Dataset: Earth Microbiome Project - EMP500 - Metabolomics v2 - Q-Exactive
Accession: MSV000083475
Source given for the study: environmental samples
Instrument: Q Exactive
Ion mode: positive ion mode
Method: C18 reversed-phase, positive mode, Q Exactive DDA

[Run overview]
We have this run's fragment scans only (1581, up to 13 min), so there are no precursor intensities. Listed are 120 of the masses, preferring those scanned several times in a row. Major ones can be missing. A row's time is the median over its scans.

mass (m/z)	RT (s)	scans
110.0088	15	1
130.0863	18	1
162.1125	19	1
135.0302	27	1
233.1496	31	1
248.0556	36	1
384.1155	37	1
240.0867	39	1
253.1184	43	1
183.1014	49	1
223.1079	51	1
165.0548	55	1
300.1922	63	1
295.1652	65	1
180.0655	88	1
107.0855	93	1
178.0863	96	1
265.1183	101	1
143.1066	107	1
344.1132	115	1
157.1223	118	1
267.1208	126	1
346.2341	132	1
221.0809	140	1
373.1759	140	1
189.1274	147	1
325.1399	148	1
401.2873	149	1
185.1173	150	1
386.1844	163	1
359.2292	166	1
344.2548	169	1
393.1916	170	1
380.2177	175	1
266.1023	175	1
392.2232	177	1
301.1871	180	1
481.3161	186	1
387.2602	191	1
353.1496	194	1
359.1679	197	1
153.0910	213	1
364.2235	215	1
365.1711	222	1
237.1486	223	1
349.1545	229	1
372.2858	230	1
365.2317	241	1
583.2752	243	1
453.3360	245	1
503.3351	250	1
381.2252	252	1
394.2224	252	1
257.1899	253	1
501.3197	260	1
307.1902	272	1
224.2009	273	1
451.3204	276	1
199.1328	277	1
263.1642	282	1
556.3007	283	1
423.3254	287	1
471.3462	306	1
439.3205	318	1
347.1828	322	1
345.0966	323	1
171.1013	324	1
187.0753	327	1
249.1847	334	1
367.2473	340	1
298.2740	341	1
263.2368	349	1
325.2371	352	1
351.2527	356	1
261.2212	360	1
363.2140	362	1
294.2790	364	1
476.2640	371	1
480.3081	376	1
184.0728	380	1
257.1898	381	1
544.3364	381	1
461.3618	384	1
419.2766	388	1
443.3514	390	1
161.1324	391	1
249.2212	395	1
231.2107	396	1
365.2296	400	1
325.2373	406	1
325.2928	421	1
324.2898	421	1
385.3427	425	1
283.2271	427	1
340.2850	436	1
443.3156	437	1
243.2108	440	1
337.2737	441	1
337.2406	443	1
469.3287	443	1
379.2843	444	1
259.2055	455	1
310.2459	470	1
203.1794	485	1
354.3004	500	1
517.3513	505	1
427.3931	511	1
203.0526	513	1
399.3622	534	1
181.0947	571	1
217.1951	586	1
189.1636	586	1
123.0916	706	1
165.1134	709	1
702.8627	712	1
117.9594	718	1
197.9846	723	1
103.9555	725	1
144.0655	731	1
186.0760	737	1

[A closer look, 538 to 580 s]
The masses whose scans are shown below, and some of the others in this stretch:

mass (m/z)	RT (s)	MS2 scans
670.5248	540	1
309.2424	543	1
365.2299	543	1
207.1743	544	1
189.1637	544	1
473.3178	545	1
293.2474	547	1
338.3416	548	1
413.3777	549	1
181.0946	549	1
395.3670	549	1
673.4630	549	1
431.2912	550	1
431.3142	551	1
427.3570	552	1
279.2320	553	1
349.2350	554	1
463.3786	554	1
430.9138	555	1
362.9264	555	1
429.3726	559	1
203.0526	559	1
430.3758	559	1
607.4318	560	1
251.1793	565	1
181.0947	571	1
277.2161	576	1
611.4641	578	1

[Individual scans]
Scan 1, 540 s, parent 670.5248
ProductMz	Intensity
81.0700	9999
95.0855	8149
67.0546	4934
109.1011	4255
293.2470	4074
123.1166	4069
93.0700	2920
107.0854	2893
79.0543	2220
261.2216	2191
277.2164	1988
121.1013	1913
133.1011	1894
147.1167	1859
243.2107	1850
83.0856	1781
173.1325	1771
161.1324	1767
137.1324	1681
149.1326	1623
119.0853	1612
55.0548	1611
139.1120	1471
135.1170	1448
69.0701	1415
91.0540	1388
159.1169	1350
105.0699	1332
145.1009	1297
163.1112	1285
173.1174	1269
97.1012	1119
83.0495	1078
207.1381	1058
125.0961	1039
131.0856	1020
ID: C38H72NO8+; most likely C38H68O8 as [M+NH4]+. No structure assigned. Confidence 0.76.
Assigned peaks: 293.2470: C19H33O2+ | 277.2164: C18H29O2+ | 261.2216: C18H29O+ | 243.2107: C18H27+ | 207.1381: C13H19O2+ | 173.1325: C13H17+ | 173.1174: C9H17O3+ | 163.1112: C11H15O+ | 161.1324: C12H17+ | 159.1169: C12H15+ | 149.1326: C11H17+ | 145.1009: C11H13+ | 139.1120: C9H15O+ | 137.1324: C10H17+ | 131.0856: C10H11+ | 125.0961: C8H13O+ | 123.1166: C9H15+ | 119.0853: C9H11+ | 109.1011: C8H13+ | 107.0854: C8H11+ | 105.0699: C8H9+ | 97.1012: C7H13+ | 95.0855: C7H11+ | 93.0700: C7H9+ | 91.0540: C7H7+ | 83.0856: C6H11+ | 83.0495: C5H7O+ | 81.0700: C6H9+ | 79.0543: C6H7+ | 69.0701: C5H9+ | 67.0546: C5H7+ | 55.0548: C4H7+

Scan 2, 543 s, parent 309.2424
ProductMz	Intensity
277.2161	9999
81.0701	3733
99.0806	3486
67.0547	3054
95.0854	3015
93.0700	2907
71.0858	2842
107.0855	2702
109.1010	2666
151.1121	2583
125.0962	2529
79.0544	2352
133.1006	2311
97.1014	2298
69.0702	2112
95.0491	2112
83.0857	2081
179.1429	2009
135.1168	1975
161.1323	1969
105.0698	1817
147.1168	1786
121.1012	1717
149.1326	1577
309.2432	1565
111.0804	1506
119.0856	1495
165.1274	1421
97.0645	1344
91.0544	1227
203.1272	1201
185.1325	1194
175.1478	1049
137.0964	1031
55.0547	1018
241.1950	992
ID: Likely the lipid FA 18:3;O methyl ester (C19H32O3, [M+H]+). Confidence 0.74.
Assigned peaks: 309.2432: C19H33O3+ precursor | 277.2161: C18H29O2+ | 241.1950: C18H25+ | 179.1429: C12H19O+ | 175.1478: C13H19+ | 165.1274: C11H17O+ | 161.1323: C12H17+ | 151.1121: C10H15O+ | 149.1326: C11H17+ | 137.0964: C9H13O+ | 125.0962: C8H13O+ | 119.0856: C9H11+ | 111.0804: C7H11O+ | 109.1010: C8H13+ | 107.0855: C8H11+ | 105.0698: C8H9+ | 99.0806: C6H11O+ | 97.1014: C7H13+ | 97.0645: C6H9O+ | 95.0854: C7H11+ | 95.0491: C6H7O+ | 93.0700: C7H9+ | 91.0544: C7H7+ | 83.0857: C6H11+ | 81.0701: C6H9+ | 79.0544: C6H7+ | 71.0858: C5H11+ | 69.0702: C5H9+ | 67.0547: C5H7+ | 55.0547: C4H7+

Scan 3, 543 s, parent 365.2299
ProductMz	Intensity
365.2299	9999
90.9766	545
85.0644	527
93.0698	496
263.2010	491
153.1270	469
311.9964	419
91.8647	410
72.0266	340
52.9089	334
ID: Tentative composition C19H34NaO5+. Another ion of the same compound would help confirm this.

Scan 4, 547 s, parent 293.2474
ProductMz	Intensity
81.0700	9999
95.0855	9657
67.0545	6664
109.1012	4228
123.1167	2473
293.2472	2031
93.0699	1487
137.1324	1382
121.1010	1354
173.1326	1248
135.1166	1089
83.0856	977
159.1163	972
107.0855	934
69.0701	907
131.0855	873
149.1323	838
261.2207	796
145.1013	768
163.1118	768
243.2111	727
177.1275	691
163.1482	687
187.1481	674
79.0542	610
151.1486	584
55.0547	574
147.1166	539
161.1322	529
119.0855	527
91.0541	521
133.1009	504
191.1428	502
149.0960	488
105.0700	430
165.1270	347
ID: Tentatively the lipid FA 18:3 methyl ester (C19H32O2, [M+H]+). Confidence 0.59.
Assigned peaks: 293.2472: C19H33O2+ precursor | 261.2207: C18H29O+ | 243.2111: C18H27+ | 191.1428: C13H19O+ | 177.1275: C12H17O+ | 163.1482: C12H19+ | 163.1118: C11H15O+ | 161.1322: C12H17+ | 159.1163: C12H15+ | 151.1486: C11H19+ | 149.1323: C11H17+ | 149.0960: C10H13O+ | 145.1013: C11H13+ | 137.1324: C10H17+ | 131.0855: C10H11+ | 123.1167: C9H15+ | 119.0855: C9H11+ | 109.1012: C8H13+ | 107.0855: C8H11+ | 105.0700: C8H9+ | 95.0855: C7H11+ | 93.0699: C7H9+ | 91.0541: C7H7+ | 83.0856: C6H11+ | 81.0700: C6H9+ | 79.0542: C6H7+ | 69.0701: C5H9+ | 67.0545: C5H7+ | 55.0547: C4H7+

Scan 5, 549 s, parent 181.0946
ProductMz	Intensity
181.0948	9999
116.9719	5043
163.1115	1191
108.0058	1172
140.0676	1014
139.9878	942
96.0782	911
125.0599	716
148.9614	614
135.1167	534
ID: Tentative composition C7H14N2NaO2+.

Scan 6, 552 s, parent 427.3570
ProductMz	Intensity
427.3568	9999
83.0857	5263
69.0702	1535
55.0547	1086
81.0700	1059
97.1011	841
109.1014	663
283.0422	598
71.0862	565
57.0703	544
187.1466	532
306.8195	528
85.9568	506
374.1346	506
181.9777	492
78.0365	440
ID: C29H47O2+; most likely C29H46O2 as [M+H]+. No structure assigned. Confidence 0.88. Class: Steroids and steroid derivatives.
Assigned peaks: 427.3568: C29H47O2+ precursor | 109.1014: C8H13+ | 97.1011: C7H13+ | 83.0857: C6H11+ | 81.0700: C6H9+ | 71.0862: C5H11+ | 69.0702: C5H9+ | 57.0703: C4H9+ | 55.0547: C4H7+
Candidates for C29H46O2 [M+H]+, with the chance of each: 7-Oxostigmasterol, CCC(C=CC(C)C1CCC2C3C(=O)C=C4CC(O)CCC4(C)C3CCC12C)C(C)C 0.23 | 6-Hydroxystigmasta-4,22-dien-3-one, CCC(C=CC(C)C1CCC2C3CC(O)C4=CC(=O)CCC4(C)C3CCC12C)C(C)C 0.17 | CCC(C=CC(C)C1CCC2C3CC(=O)C4CC5OC5CC4(C)C3CCC12C)C(C)C 0.13 | CCC(C=CC(C)C1CCC2C3CC=C4CC(O)CC(=O)C4(C)C3CCC12C)C(C)C 0.08 | none of these 0.39

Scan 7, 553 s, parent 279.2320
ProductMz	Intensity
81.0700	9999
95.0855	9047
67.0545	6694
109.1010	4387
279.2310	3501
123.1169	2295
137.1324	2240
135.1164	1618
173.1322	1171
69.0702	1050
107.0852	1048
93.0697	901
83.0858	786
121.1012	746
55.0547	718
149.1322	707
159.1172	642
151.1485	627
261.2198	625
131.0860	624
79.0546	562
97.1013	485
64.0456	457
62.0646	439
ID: Composition C18H31O2+; not identified further. Confidence 1.00. Class: Fatty Acyls.
Assigned peaks: 279.2310: C18H31O2+ precursor | 151.1485: C11H19+ | 149.1322: C11H17+ | 137.1324: C10H17+ | 131.0860: C10H11+ | 123.1169: C9H15+ | 109.1010: C8H13+ | 107.0852: C8H11+ | 97.1013: C7H13+ | 95.0855: C7H11+ | 93.0697: C7H9+ | 83.0858: C6H11+ | 81.0700: C6H9+ | 79.0546: C6H7+ | 69.0702: C5H9+ | 67.0545: C5H7+ | 55.0547: C4H7+

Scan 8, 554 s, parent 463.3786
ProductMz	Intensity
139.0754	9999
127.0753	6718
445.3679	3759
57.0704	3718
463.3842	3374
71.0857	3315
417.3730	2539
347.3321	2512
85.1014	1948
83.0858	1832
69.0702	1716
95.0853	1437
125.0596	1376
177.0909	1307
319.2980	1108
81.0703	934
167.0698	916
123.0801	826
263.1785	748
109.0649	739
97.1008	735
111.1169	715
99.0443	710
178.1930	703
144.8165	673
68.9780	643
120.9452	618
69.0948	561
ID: Composition C29H51O4+; not identified further. Confidence 0.98.
Assigned peaks: 445.3679: C29H49O3+ | 417.3730: C28H49O2+ | 177.0909: C11H13O2+ | 167.0698: C9H11O3+ | 139.0754: C8H11O2+ | 127.0753: C7H11O2+ | 125.0596: C7H9O2+ | 123.0801: C8H11O+ | 111.1169: C8H15+ | 109.0649: C7H9O+ | 99.0443: C5H7O2+ | 97.1008: C7H13+ | 95.0853: C7H11+ | 85.1014: C6H13+ | 83.0858: C6H11+ | 81.0703: C6H9+ | 71.0857: C5H11+ | 69.0702: C5H9+ | 57.0704: C4H9+

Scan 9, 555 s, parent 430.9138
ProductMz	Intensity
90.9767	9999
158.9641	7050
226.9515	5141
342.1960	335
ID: Reads as salt cluster ion. Confidence 0.84.

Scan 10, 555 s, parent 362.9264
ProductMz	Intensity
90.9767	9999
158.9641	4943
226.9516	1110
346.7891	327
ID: Reads as salt cluster ion. Confidence 0.94.

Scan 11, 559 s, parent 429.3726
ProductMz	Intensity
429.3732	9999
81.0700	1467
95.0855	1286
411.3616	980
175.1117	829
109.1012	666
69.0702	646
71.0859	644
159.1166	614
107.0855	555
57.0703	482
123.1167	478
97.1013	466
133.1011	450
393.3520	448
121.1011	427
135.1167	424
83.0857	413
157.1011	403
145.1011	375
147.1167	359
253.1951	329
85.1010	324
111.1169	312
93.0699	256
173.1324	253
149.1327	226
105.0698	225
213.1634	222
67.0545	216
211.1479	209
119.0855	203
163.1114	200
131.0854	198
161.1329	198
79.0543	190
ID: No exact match. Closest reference: cholestan-6-oxo-3,5-diol (LMST01010126), CC(C)CCCC(C)C1CCC2C3CC(=O)C4(O)CC(O)CCC4(C)C3CCC12C ([M+H-H2O]+ 401.3414), shifted by +28.0313 (+C2H4). That gives C29H49O2+. The formula is firmer than the structure.
Assigned peaks: 429.3732: C29H49O2+ precursor | 411.3616: C29H47O+ | 393.3520: C29H45+ | 213.1634: C16H21+ | 211.1479: C16H19+ | 175.1117: C12H15O+ | 173.1324: C13H17+ | 163.1114: C11H15O+ | 161.1329: C12H17+ | 159.1166: C12H15+ | 157.1011: C12H13+ | 149.1327: C11H17+ | 145.1011: C11H13+ | 131.0854: C10H11+ | 123.1167: C9H15+ | 119.0855: C9H11+ | 111.1169: C8H15+ | 109.1012: C8H13+ | 107.0855: C8H11+ | 105.0698: C8H9+ | 97.1013: C7H13+ | 95.0855: C7H11+ | 93.0699: C7H9+ | 85.1010: C6H13+ | 83.0857: C6H11+ | 81.0700: C6H9+ | 71.0859: C5H11+ | 69.0702: C5H9+ | 67.0545: C5H7+ | 57.0703: C4H9+

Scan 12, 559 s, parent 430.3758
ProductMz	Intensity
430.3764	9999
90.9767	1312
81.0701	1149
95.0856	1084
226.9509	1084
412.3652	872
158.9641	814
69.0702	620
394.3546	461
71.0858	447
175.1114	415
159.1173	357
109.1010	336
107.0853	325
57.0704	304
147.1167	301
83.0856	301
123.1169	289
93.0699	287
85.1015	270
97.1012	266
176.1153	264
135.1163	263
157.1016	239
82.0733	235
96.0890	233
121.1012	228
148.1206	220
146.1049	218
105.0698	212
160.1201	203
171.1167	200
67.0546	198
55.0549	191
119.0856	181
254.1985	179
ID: C29H49O2+; most likely C29H48O2 as [M+H]+. No structure assigned. Confidence 0.86. Class: Steroids and steroid derivatives. What was isolated is the M+1 isotope of that ion.

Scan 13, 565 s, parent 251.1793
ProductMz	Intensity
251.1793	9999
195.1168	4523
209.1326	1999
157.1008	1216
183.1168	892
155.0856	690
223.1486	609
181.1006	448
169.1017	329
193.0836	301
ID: Composition C19H23+; not identified further. Confidence 0.99.
Assigned peaks: 251.1793: C19H23+ precursor | 223.1486: C17H19+ | 209.1326: C16H17+ | 195.1168: C15H15+ | 183.1168: C14H15+ | 181.1006: C14H13+ | 169.1017: C13H13+ | 157.1008: C12H13+ | 155.0856: C12H11+

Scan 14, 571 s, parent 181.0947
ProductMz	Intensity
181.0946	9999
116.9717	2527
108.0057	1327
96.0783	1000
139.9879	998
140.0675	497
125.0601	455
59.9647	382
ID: Tentative composition C7H14N2NaO2+.

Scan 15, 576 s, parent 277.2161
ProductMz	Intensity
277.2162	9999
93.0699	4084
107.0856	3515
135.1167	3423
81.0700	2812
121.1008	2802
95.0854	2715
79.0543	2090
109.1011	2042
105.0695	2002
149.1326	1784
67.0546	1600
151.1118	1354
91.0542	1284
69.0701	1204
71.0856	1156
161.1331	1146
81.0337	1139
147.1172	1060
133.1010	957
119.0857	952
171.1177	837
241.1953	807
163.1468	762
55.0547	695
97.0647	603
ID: Composition C18H29O2+; not identified further. Confidence 1.00.
Assigned peaks: 277.2162: C18H29O2+ precursor | 241.1953: C18H25+ | 161.1331: C12H17+ | 151.1118: C10H15O+ | 149.1326: C11H17+ | 119.0857: C9H11+ | 109.1011: C8H13+ | 107.0856: C8H11+ | 105.0695: C8H9+ | 97.0647: C6H9O+ | 95.0854: C7H11+ | 93.0699: C7H9+ | 91.0542: C7H7+ | 81.0700: C6H9+ | 81.0337: C5H5O+ | 79.0543: C6H7+ | 71.0856: C5H11+ | 69.0701: C5H9+ | 67.0546: C5H7+ | 55.0547: C4H7+

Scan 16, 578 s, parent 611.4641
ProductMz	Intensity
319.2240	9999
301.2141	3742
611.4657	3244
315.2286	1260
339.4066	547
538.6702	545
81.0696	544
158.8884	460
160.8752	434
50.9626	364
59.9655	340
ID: C37H64NaO5+; most likely C37H64O5 as [M+Na]+. No structure assigned. Confidence 0.82.
Assigned peaks: 611.4657: C37H64NaO5+ precursor | 319.2240: C18H32NaO3+ | 315.2286: C19H32NaO2+ | 301.2141: C18H30NaO2+ | 81.0696: C6H9+

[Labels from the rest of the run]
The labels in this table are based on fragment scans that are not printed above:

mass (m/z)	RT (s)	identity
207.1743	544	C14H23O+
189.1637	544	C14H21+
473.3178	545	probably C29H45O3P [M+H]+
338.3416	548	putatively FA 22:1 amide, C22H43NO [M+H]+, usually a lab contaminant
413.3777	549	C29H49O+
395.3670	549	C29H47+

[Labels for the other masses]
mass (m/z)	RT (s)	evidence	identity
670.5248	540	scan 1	probably C38H68O8 [M+NH4]+
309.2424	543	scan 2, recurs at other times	likely FA 18:3;O methyl ester, C19H32O3 [M+H]+ (perhaps background, or a peak's tail)
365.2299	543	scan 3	tentatively C19H34NaO5+
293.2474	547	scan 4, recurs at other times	tentatively FA 18:3 methyl ester, C19H32O2 [M+H]+ (perhaps background, or a peak's tail)
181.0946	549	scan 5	tentatively C7H14N2NaO2+
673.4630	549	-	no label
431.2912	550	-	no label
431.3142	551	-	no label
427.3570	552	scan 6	probably C29H46O2 [M+H]+
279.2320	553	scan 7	C18H31O2+
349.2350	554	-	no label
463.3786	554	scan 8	C29H51O4+
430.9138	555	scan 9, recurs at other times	probably a salt cluster ion (perhaps background, or a peak's tail)
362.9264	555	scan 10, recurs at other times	probably a salt cluster ion (perhaps background, or a peak's tail)
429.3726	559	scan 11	C29H49O2+
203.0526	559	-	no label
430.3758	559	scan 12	perhaps an isotope peak of C29H49O2+
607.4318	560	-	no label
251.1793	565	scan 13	C19H23+
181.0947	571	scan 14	tentatively C7H14N2NaO2+
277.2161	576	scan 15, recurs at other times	C18H29O2+ (perhaps background, or a peak's tail)
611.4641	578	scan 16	probably C37H64O5 [M+Na]+